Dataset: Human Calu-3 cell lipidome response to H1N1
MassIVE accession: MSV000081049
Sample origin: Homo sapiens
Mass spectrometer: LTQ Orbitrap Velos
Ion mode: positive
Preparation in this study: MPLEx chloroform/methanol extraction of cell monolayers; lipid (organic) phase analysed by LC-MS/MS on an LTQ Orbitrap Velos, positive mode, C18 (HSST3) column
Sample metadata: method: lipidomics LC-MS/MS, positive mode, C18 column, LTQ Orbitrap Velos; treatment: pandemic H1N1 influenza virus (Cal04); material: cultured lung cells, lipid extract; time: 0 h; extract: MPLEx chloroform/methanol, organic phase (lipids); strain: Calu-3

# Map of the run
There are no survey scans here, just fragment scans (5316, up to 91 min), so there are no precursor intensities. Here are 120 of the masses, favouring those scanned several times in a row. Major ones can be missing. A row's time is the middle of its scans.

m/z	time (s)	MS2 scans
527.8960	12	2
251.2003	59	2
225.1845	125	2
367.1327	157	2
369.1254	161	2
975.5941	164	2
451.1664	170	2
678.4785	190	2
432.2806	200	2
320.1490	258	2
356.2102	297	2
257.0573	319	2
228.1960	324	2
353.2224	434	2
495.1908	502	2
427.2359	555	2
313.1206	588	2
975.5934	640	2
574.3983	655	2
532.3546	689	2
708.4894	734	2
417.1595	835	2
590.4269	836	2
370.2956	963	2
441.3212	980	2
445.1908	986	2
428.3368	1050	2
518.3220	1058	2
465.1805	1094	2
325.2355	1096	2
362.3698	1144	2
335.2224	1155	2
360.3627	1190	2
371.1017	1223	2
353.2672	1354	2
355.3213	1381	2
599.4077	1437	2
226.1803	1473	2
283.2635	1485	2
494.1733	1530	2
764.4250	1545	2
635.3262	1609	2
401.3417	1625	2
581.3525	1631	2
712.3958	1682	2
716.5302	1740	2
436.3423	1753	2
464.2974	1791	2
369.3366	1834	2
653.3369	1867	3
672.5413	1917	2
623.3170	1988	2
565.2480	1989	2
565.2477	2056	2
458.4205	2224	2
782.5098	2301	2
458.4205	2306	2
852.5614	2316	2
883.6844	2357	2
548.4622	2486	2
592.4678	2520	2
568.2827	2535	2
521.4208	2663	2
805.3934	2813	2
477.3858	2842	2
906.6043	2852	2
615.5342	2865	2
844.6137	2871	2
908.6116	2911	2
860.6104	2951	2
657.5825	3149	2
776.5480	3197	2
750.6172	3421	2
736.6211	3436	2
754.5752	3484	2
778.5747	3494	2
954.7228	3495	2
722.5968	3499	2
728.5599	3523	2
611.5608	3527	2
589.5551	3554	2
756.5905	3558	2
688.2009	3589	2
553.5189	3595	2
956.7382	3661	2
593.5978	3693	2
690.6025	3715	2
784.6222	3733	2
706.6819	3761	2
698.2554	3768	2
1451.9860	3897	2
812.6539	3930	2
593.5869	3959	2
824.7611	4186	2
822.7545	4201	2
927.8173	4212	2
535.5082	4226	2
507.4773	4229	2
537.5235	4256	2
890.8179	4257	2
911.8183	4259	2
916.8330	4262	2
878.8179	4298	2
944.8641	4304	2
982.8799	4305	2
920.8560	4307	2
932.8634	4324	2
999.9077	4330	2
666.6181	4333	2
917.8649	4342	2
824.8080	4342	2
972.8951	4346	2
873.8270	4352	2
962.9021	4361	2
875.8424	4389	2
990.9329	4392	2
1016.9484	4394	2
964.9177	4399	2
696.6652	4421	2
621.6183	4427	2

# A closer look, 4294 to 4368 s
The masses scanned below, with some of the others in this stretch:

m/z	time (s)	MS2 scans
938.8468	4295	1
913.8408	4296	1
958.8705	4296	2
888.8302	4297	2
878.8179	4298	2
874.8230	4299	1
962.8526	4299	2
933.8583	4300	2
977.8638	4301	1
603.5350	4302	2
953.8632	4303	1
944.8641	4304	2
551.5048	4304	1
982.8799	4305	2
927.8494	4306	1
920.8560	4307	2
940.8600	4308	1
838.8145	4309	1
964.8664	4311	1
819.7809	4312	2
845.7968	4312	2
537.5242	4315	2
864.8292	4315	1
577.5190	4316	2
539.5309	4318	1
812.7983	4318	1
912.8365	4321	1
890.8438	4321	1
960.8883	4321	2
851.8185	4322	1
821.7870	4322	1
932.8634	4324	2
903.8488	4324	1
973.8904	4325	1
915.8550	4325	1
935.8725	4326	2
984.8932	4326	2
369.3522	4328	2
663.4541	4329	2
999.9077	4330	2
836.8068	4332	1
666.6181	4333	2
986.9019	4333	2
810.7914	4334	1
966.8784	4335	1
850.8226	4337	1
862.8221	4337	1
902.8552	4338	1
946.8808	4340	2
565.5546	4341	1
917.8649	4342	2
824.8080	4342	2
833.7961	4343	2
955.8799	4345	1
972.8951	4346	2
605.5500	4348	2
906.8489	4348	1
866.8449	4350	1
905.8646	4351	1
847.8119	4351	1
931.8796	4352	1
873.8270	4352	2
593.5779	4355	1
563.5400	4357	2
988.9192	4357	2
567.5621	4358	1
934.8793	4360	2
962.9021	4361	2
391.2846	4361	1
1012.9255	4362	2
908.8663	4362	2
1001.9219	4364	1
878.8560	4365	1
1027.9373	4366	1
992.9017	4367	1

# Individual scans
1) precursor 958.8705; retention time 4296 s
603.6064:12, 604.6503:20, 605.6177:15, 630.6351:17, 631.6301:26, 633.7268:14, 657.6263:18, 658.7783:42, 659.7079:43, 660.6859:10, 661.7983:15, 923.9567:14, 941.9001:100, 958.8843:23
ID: Ion formula C61H114NO6+; adduct and structure open. What was isolated is the M+2 isotope of that ion.

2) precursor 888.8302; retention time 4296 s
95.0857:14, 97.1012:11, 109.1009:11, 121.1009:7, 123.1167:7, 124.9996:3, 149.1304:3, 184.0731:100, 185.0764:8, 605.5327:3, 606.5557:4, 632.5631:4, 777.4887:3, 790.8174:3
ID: Low-mass fragments fit 123.1167 C9H15+, 121.1009 C9H13+, 109.1009 C8H13+, 97.1012 C7H13+, 95.0857 C7H11+. Formula: undetermined. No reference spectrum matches.

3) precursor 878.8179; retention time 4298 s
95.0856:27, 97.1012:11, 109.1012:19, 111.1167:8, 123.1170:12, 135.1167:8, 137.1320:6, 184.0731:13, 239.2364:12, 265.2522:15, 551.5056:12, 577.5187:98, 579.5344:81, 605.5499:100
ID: Level 3: TG 52:1 | C55H104O6 | [M+NH4]+. Only the total of carbons and double bonds is known.
Peak assignments: m/z 95.0856 C7H11+; m/z 97.1012 C7H13+; m/z 109.1012 C8H13+; m/z 111.1167 C8H15+; m/z 123.1170 C9H15+; m/z 135.1167 C10H15+; m/z 137.1320 C10H17+; m/z 239.2364 C16H31O+; m/z 265.2522 C18H33O+; m/z 551.5056 C35H67O4+; m/z 577.5187 C37H69O4+; m/z 579.5344 C37H71O4+; m/z 605.5499 C39H73O4+

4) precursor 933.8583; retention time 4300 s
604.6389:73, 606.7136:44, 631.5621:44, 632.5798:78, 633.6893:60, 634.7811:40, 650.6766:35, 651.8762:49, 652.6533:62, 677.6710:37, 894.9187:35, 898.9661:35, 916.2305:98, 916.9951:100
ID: Tentative composition C58H113N2O6+. This ion alone may not settle the call.

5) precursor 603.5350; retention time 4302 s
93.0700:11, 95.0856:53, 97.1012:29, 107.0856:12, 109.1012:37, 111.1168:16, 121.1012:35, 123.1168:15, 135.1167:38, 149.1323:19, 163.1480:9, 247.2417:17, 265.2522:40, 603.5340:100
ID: Ion formula C39H71O4+; adduct and structure open.
Peak assignments: m/z 93.0700 C7H9+; m/z 95.0856 C7H11+; m/z 97.1012 C7H13+; m/z 107.0856 C8H11+; m/z 109.1012 C8H13+; m/z 111.1168 C8H15+; m/z 121.1012 C9H13+; m/z 123.1168 C9H15+; m/z 135.1167 C10H15+; m/z 149.1323 C11H17+; m/z 163.1480 C12H19+; m/z 247.2417 C18H31+; m/z 265.2522 C18H33O+; m/z 603.5340 precursor

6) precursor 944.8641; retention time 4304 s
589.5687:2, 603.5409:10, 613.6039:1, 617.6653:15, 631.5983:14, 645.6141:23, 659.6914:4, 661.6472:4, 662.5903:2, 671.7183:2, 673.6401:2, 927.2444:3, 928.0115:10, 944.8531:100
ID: Tentative composition C60H114NO6+.

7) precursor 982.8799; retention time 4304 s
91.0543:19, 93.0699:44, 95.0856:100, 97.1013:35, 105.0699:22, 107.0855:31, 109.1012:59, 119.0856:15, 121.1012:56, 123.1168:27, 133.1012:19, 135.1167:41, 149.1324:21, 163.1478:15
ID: C63H116NO6+; most likely C63H112O6 as [M+NH4]+. No structure assigned. Likely class: Glycerolipids.
Peak assignments: m/z 91.0543 C7H7+; m/z 93.0699 C7H9+; m/z 95.0856 C7H11+; m/z 97.1013 C7H13+; m/z 105.0699 C8H9+; m/z 107.0855 C8H11+; m/z 109.1012 C8H13+; m/z 119.0856 C9H11+; m/z 121.1012 C9H13+; m/z 123.1168 C9H15+; m/z 133.1012 C10H13+; m/z 135.1167 C10H15+; m/z 149.1324 C11H17+; m/z 163.1478 C12H19+

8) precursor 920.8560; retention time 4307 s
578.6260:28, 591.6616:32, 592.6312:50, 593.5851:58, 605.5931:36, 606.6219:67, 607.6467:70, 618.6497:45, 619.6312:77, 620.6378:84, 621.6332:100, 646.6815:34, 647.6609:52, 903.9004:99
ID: Ion formula C58H112NO6+; adduct and structure open. What was isolated is the M+2 isotope of that ion.

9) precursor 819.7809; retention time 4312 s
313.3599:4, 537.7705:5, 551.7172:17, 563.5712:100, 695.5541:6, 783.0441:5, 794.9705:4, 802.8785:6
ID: Ion formula C53H103O5+; adduct and structure open. A better scan would help confirm this.

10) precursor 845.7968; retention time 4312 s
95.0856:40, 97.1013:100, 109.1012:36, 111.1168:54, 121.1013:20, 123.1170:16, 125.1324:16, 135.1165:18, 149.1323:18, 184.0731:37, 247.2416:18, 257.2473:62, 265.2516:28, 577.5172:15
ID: Low-mass fragments fit 149.1323 C11H17+, 135.1165 C10H15+, 125.1324 C9H17+, 123.1170 C9H15+, 121.1013 C9H13+, 111.1168 C8H15+, 109.1012 C8H13+, 97.1013 C7H13+, 95.0856 C7H11+. Formula: undetermined. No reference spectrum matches.

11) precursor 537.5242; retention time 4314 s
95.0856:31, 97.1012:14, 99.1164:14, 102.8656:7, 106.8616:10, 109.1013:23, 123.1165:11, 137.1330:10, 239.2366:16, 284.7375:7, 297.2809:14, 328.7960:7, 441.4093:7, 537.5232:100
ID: Tentative composition C35H69O3+.
Peak assignments: m/z 95.0856 C7H11+; m/z 97.1012 C7H13+; m/z 99.1164 C7H15+; m/z 109.1013 C8H13+; m/z 123.1165 C9H15+; m/z 137.1330 C10H17+; m/z 239.2366 C16H31O+; m/z 537.5232 precursor

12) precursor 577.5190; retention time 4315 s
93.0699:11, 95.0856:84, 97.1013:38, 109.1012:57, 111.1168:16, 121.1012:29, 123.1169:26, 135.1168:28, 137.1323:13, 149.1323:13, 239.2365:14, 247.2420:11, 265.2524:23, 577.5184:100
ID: Ion formula C37H69O4+; adduct and structure open. Likely class: Glycerolipids.
Peak assignments: m/z 93.0699 C7H9+; m/z 95.0856 C7H11+; m/z 97.1013 C7H13+; m/z 109.1012 C8H13+; m/z 111.1168 C8H15+; m/z 121.1012 C9H13+; m/z 123.1169 C9H15+; m/z 135.1168 C10H15+; m/z 137.1323 C10H17+; m/z 149.1323 C11H17+; m/z 239.2365 C16H31O+; m/z 247.2420 C18H31+; m/z 265.2524 C18H33O+; m/z 577.5184 precursor

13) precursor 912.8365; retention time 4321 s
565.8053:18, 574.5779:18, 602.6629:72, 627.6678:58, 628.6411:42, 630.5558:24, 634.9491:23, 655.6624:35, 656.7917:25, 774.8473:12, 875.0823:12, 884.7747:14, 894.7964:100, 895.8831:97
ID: Tentative composition C59H110NO5+. A better scan would help confirm this.

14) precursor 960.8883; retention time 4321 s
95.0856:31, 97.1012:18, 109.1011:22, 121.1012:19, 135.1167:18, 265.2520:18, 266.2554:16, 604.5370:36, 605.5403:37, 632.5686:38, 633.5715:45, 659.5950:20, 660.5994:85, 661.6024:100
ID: Tentative composition C61H116NO6+. What was isolated is the M+2 isotope of that ion.

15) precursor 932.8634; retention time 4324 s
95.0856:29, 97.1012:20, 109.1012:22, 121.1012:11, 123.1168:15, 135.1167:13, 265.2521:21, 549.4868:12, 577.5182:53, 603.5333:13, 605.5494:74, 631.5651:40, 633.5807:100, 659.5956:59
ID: [M+NH4]+ of TG 56:2, C59H110O6 (rule-based lipid annotation).
Peak assignments: m/z 95.0856 C7H11+; m/z 97.1012 C7H13+; m/z 109.1012 C8H13+; m/z 121.1012 C9H13+; m/z 123.1168 C9H15+; m/z 135.1167 C10H15+; m/z 265.2521 C18H33O+; m/z 549.4868 C35H65O4+; m/z 577.5182 C37H69O4+; m/z 603.5333 C39H71O4+; m/z 605.5494 C39H73O4+; m/z 631.5651 C41H75O4+; m/z 633.5807 C41H77O4+; m/z 659.5956 C43H79O4+

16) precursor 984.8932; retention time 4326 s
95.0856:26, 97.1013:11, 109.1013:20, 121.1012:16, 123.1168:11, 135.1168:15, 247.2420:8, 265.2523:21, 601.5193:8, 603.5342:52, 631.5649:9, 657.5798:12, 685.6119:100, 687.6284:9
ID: Level 3: TG 60:4 | C63H114O6 | [M+NH4]+. Sum composition; the individual chains are not resolved.
Peak assignments: m/z 95.0856 C7H11+; m/z 97.1013 C7H13+; m/z 109.1013 C8H13+; m/z 121.1012 C9H13+; m/z 123.1168 C9H15+; m/z 135.1168 C10H15+; m/z 247.2420 C18H31+; m/z 265.2523 C18H33O+; m/z 601.5193 C39H69O4+; m/z 603.5342 C39H71O4+; m/z 631.5649 C41H75O4+; m/z 657.5798 C43H77O4+; m/z 685.6119 C45H81O4+; m/z 687.6284 C45H83O4+

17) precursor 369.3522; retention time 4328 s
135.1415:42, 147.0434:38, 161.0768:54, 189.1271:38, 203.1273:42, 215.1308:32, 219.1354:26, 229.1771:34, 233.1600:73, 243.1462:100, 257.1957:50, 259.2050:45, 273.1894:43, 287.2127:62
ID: Ion formula C27H45+; adduct and structure open. A better scan would help confirm this. Some main peaks are unassigned, so the spectrum may be mixed.

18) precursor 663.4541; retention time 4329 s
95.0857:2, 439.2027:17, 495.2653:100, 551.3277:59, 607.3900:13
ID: [M+H]+ of C42H63O4P, probably Tris(2,4-di-tert-butylphenyl)phosphate, CC(C)(C)c1ccc(OP(=O)(Oc2ccc(C(C)(C)C)cc2C(C)(C)C)Oc2ccc(C(C)(C)C)cc2C(C)(C)C)c(C(C)(C)C)c1. Likely class: Organic phosphoric acids and derivatives.
Structure candidates for C42H63O4P [M+H]+, most likely first: 0.80 Tris(2,4-di-tert-butylphenyl)phosphate, CC(C)(C)c1ccc(OP(=O)(Oc2ccc(C(C)(C)C)cc2C(C)(C)C)Oc2ccc(C(C)(C)C)cc2C(C)(C)C)c(C(C)(C)C)c1; 0.04 tris(3,5-ditert-butylphenyl) phosphate, CC(C)(C)c1cc(OP(=O)(Oc2cc(C(C)(C)C)cc(C(C)(C)C)c2)Oc2cc(C(C)(C)C)cc(C(C)(C)C)c2)cc(C(C)(C)C)c1; 0.16 not listed
Peak assignments: m/z 439.2027 C26H32O4P+; m/z 495.2653 C30H40O4P+; m/z 551.3277 C34H48O4P+; m/z 607.3900 C38H56O4P+ (loss of C4H8)

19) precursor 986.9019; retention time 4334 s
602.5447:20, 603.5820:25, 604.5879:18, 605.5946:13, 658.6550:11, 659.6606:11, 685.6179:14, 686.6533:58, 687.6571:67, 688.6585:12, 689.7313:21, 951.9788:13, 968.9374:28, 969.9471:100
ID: Tentative composition C63H118NO6+. What was isolated is the M+2 isotope of that ion.

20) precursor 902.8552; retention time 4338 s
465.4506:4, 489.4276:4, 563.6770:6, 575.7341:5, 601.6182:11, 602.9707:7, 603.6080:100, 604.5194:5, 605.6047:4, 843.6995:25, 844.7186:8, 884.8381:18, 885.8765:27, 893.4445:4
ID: Ion formula C58H112NO5+; adduct and structure open.
Structure candidates for C58H111NO5 [M+H]+, most likely first: 0.05 CCCCCCCCC=CCCCCCCCCCCCC(=O)OCCCCCCCCCCCCCC(=O)NC(CO)C(O)C=CCCCCCCCCCCCCCCCCC; 0.04 CCCCCC=CCC=CCCCCCCCC(=O)OCCCCCCCCCCCC(=O)NC(CO)C(O)CCCCCCCCCCCCCCCCCCCCCCCCC; 0.04 CCCCCC=CCC=CCCCCCCCC(=O)OCCCCCCCCCCCCCC(=O)NC(CO)C(O)CCCCCCCCCCCCCCCCCCCCCCC; 0.04 CCCCCC=CCC=CCCCCCCCC(=O)OCCCCCCCCCCCCC(=O)NC(CO)C(O)CCCCCCCCCCCCCCCCCCCCCCCC; 0.03 CCCCCC=CCC=CCCCCCCCC(=O)OCCCCCCCCCCCCCCC(=O)NC(CO)C(O)CCCCCCCCCCCCCCCCCCCCCC; 0.80 not listed
Peak assignments: m/z 603.6080 C41H79O2+

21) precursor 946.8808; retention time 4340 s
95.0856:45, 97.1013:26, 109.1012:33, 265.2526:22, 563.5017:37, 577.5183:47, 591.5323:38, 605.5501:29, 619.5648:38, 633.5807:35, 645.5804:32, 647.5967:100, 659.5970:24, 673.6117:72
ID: Lipid: TG 57:2 (C60H112O6, [M+NH4]+).
Peak assignments: m/z 95.0856 C7H11+; m/z 97.1013 C7H13+; m/z 109.1012 C8H13+; m/z 265.2526 C18H33O+; m/z 563.5017 C36H67O4+; m/z 577.5183 C37H69O4+; m/z 591.5323 C38H71O4+; m/z 605.5501 C39H73O4+; m/z 619.5648 C40H75O4+; m/z 633.5807 C41H77O4+; m/z 645.5804 C42H77O4+; m/z 647.5967 C42H79O4+; m/z 659.5970 C43H79O4+; m/z 673.6117 C44H81O4+

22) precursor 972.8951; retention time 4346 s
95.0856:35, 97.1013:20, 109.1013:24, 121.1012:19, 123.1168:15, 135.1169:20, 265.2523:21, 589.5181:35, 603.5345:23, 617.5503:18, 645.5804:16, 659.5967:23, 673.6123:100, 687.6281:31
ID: [M+NH4]+ of TG 59:3, C62H114O6 (rule-based lipid annotation).
Peak assignments: m/z 95.0856 C7H11+; m/z 97.1013 C7H13+; m/z 109.1013 C8H13+; m/z 121.1012 C9H13+; m/z 123.1168 C9H15+; m/z 135.1169 C10H15+; m/z 265.2523 C18H33O+; m/z 589.5181 C38H69O4+; m/z 603.5345 C39H71O4+; m/z 617.5503 C40H73O4+; m/z 645.5804 C42H77O4+; m/z 659.5967 C43H79O4+; m/z 673.6123 C44H81O4+; m/z 687.6281 C45H83O4+

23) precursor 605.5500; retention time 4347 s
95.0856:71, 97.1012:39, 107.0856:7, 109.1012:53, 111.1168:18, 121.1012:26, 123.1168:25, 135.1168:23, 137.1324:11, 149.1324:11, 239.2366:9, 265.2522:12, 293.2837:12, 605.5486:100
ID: C39H73O4+; most likely C39H74O5 as [M+H-H2O]+. No structure assigned. Likely class: Glycerolipids.
Peak assignments: m/z 95.0856 C7H11+; m/z 97.1012 C7H13+; m/z 107.0856 C8H11+; m/z 109.1012 C8H13+; m/z 111.1168 C8H15+; m/z 121.1012 C9H13+; m/z 123.1168 C9H15+; m/z 135.1168 C10H15+; m/z 137.1324 C10H17+; m/z 149.1324 C11H17+; m/z 239.2366 C16H31O+; m/z 265.2522 C18H33O+; m/z 293.2837 C20H37O+; m/z 605.5486 precursor

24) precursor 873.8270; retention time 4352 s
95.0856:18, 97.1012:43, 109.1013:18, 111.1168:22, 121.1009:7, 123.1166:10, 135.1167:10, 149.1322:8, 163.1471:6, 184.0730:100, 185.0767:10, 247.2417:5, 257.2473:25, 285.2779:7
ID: Low-mass fragments fit 149.1322 C11H17+, 135.1167 C10H15+, 123.1166 C9H15+, 121.1009 C9H13+, 111.1168 C8H15+, 109.1013 C8H13+, 97.1012 C7H13+, 95.0856 C7H11+. Formula: undetermined. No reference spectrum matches.

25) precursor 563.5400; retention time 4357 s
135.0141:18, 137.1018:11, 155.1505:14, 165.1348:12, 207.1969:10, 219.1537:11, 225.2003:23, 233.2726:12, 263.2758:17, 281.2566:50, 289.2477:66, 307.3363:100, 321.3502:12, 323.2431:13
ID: Tentative composition C37H71O3+. Some main peaks are unassigned, so the spectrum may be mixed.

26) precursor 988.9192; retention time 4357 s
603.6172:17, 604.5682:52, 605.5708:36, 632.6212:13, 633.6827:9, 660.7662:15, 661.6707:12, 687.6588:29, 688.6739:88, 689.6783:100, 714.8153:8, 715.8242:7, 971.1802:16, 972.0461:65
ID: Tentative composition C63H120NO6+. What was isolated is the M+2 isotope of that ion.

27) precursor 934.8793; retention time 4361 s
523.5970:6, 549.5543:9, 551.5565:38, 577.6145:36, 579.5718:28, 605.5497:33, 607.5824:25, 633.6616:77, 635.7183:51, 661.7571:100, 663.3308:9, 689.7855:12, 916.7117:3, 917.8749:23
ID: Ion formula C59H116NO6+; adduct and structure open. Likely class: Glycerolipids.
Peak assignments: m/z 579.5718 C38H75O3+; m/z 605.5497 C39H73O4+; m/z 661.7571 C47H97+

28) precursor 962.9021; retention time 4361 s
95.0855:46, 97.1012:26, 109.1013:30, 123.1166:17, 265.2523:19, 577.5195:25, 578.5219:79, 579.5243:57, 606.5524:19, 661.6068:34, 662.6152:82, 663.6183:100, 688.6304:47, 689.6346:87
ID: Low-mass fragments fit 123.1166 C9H15+, 109.1013 C8H13+, 97.1012 C7H13+, 95.0855 C7H11+. Formula: undetermined. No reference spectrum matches.

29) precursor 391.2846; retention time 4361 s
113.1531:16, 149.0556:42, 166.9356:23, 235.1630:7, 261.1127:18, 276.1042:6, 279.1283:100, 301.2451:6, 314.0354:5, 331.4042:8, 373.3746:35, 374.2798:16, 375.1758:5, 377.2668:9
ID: Ion formula C24H39O4+; adduct and structure open. A better scan would help confirm this. Some main peaks are unassigned, so the spectrum may be mixed.

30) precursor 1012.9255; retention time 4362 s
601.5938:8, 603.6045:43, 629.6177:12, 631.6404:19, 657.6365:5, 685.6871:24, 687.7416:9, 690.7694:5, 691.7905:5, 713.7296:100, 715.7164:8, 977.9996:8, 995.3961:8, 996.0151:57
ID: Tentative composition C65H122NO6+. A better scan would help confirm this.

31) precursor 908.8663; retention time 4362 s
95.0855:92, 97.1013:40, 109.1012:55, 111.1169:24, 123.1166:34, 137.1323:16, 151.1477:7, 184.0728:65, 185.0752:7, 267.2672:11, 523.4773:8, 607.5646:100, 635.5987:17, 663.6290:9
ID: Lipid: TG 54:0 (C57H110O6, [M+NH4]+).
Peak assignments: m/z 95.0855 C7H11+; m/z 97.1013 C7H13+; m/z 109.1012 C8H13+; m/z 111.1169 C8H15+; m/z 123.1166 C9H15+; m/z 137.1323 C10H17+; m/z 151.1477 C11H19+; m/z 267.2672 C18H35O+; m/z 607.5646 C39H75O4+; m/z 635.5987 C41H79O4+; m/z 663.6290 C43H83O4+

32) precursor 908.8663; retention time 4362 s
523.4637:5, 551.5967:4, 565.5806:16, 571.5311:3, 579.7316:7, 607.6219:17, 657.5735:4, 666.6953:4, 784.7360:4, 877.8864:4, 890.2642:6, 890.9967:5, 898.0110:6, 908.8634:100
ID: Tentative composition C57H114NO6+.

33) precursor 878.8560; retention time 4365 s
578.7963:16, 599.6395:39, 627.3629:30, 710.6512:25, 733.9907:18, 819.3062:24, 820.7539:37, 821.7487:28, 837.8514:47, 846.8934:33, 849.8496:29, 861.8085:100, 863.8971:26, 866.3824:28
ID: Tentative composition C56H112NO5+. A better scan would help confirm this.

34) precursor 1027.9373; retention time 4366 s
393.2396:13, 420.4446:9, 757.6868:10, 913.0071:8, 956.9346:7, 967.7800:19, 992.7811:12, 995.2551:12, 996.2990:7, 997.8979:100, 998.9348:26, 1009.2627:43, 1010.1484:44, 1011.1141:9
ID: Tentative composition C65H123N2O6+. This ion alone may not settle the call.

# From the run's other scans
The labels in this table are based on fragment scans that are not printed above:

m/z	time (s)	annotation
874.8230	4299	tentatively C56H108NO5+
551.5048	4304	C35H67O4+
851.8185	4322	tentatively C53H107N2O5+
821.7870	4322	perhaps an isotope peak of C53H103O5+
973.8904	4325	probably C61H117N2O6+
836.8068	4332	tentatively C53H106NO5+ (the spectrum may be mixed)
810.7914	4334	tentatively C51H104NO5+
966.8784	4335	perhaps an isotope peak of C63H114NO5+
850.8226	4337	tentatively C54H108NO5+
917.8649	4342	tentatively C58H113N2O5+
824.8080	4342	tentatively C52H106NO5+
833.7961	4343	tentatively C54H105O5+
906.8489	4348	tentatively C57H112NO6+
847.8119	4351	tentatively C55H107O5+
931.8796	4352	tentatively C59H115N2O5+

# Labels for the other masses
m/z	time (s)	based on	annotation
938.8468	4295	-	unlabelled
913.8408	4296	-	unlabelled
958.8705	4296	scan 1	perhaps an isotope peak of C61H114NO6+
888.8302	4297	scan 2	unlabelled
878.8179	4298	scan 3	TG 52:1, C55H104O6 [M+NH4]+
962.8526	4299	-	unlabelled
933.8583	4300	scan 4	tentatively C58H113N2O6+
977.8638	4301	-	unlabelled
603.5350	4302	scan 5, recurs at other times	C39H71O4+ (perhaps background, or a peak's tail)
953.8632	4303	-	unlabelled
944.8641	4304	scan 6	tentatively C60H114NO6+
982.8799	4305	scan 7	probably C63H112O6 [M+NH4]+
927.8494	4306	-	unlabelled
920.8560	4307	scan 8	perhaps an isotope peak of C58H112NO6+
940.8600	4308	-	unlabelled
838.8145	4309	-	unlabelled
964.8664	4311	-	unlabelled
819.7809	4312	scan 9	probably C53H103O5+
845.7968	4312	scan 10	unlabelled
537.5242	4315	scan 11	tentatively C35H69O3+
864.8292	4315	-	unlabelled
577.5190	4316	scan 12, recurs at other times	C37H69O4+ (perhaps background, or a peak's tail)
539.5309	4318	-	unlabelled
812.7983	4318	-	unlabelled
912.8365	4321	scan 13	tentatively C59H110NO5+
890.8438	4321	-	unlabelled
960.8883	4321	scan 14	perhaps an isotope peak of C61H116NO6+
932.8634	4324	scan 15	TG 56:2, C59H110O6 [M+NH4]+
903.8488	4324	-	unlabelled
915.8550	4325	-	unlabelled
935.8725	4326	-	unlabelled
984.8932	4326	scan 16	TG 60:4, C63H114O6 [M+NH4]+
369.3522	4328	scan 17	probably C27H45+ (the spectrum may be mixed)
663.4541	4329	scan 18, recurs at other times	likely Tris(2,4-di-tert-butylphenyl)phosphate, C42H63O4P [M+H]+, usually a lab contaminant (perhaps background, or a peak's tail)
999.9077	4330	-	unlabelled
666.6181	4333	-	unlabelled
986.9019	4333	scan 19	perhaps an isotope peak of C63H118NO6+
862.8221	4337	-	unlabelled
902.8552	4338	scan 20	C58H112NO5+
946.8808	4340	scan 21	TG 57:2, C60H112O6 [M+NH4]+
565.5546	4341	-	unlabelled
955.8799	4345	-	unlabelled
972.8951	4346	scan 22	TG 59:3, C62H114O6 [M+NH4]+
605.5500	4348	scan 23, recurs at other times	probably C39H74O5 [M+H-H2O]+ (perhaps background, or a peak's tail)
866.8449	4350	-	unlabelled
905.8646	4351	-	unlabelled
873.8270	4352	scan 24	unlabelled
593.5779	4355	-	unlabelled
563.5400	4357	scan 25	tentatively C37H71O3+ (the spectrum may be mixed)
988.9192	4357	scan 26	perhaps an isotope peak of C63H120NO6+
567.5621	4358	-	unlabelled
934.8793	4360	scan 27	C59H116NO6+
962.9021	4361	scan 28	unlabelled
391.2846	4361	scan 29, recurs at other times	probably C24H39O4+ (the spectrum may be mixed) (perhaps background, or a peak's tail)
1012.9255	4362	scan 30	tentatively C65H122NO6+
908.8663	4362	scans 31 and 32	TG 54:0, C57H110O6 [M+NH4]+
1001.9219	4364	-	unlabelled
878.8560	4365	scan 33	tentatively C56H112NO5+
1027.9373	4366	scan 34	tentatively C65H123N2O6+
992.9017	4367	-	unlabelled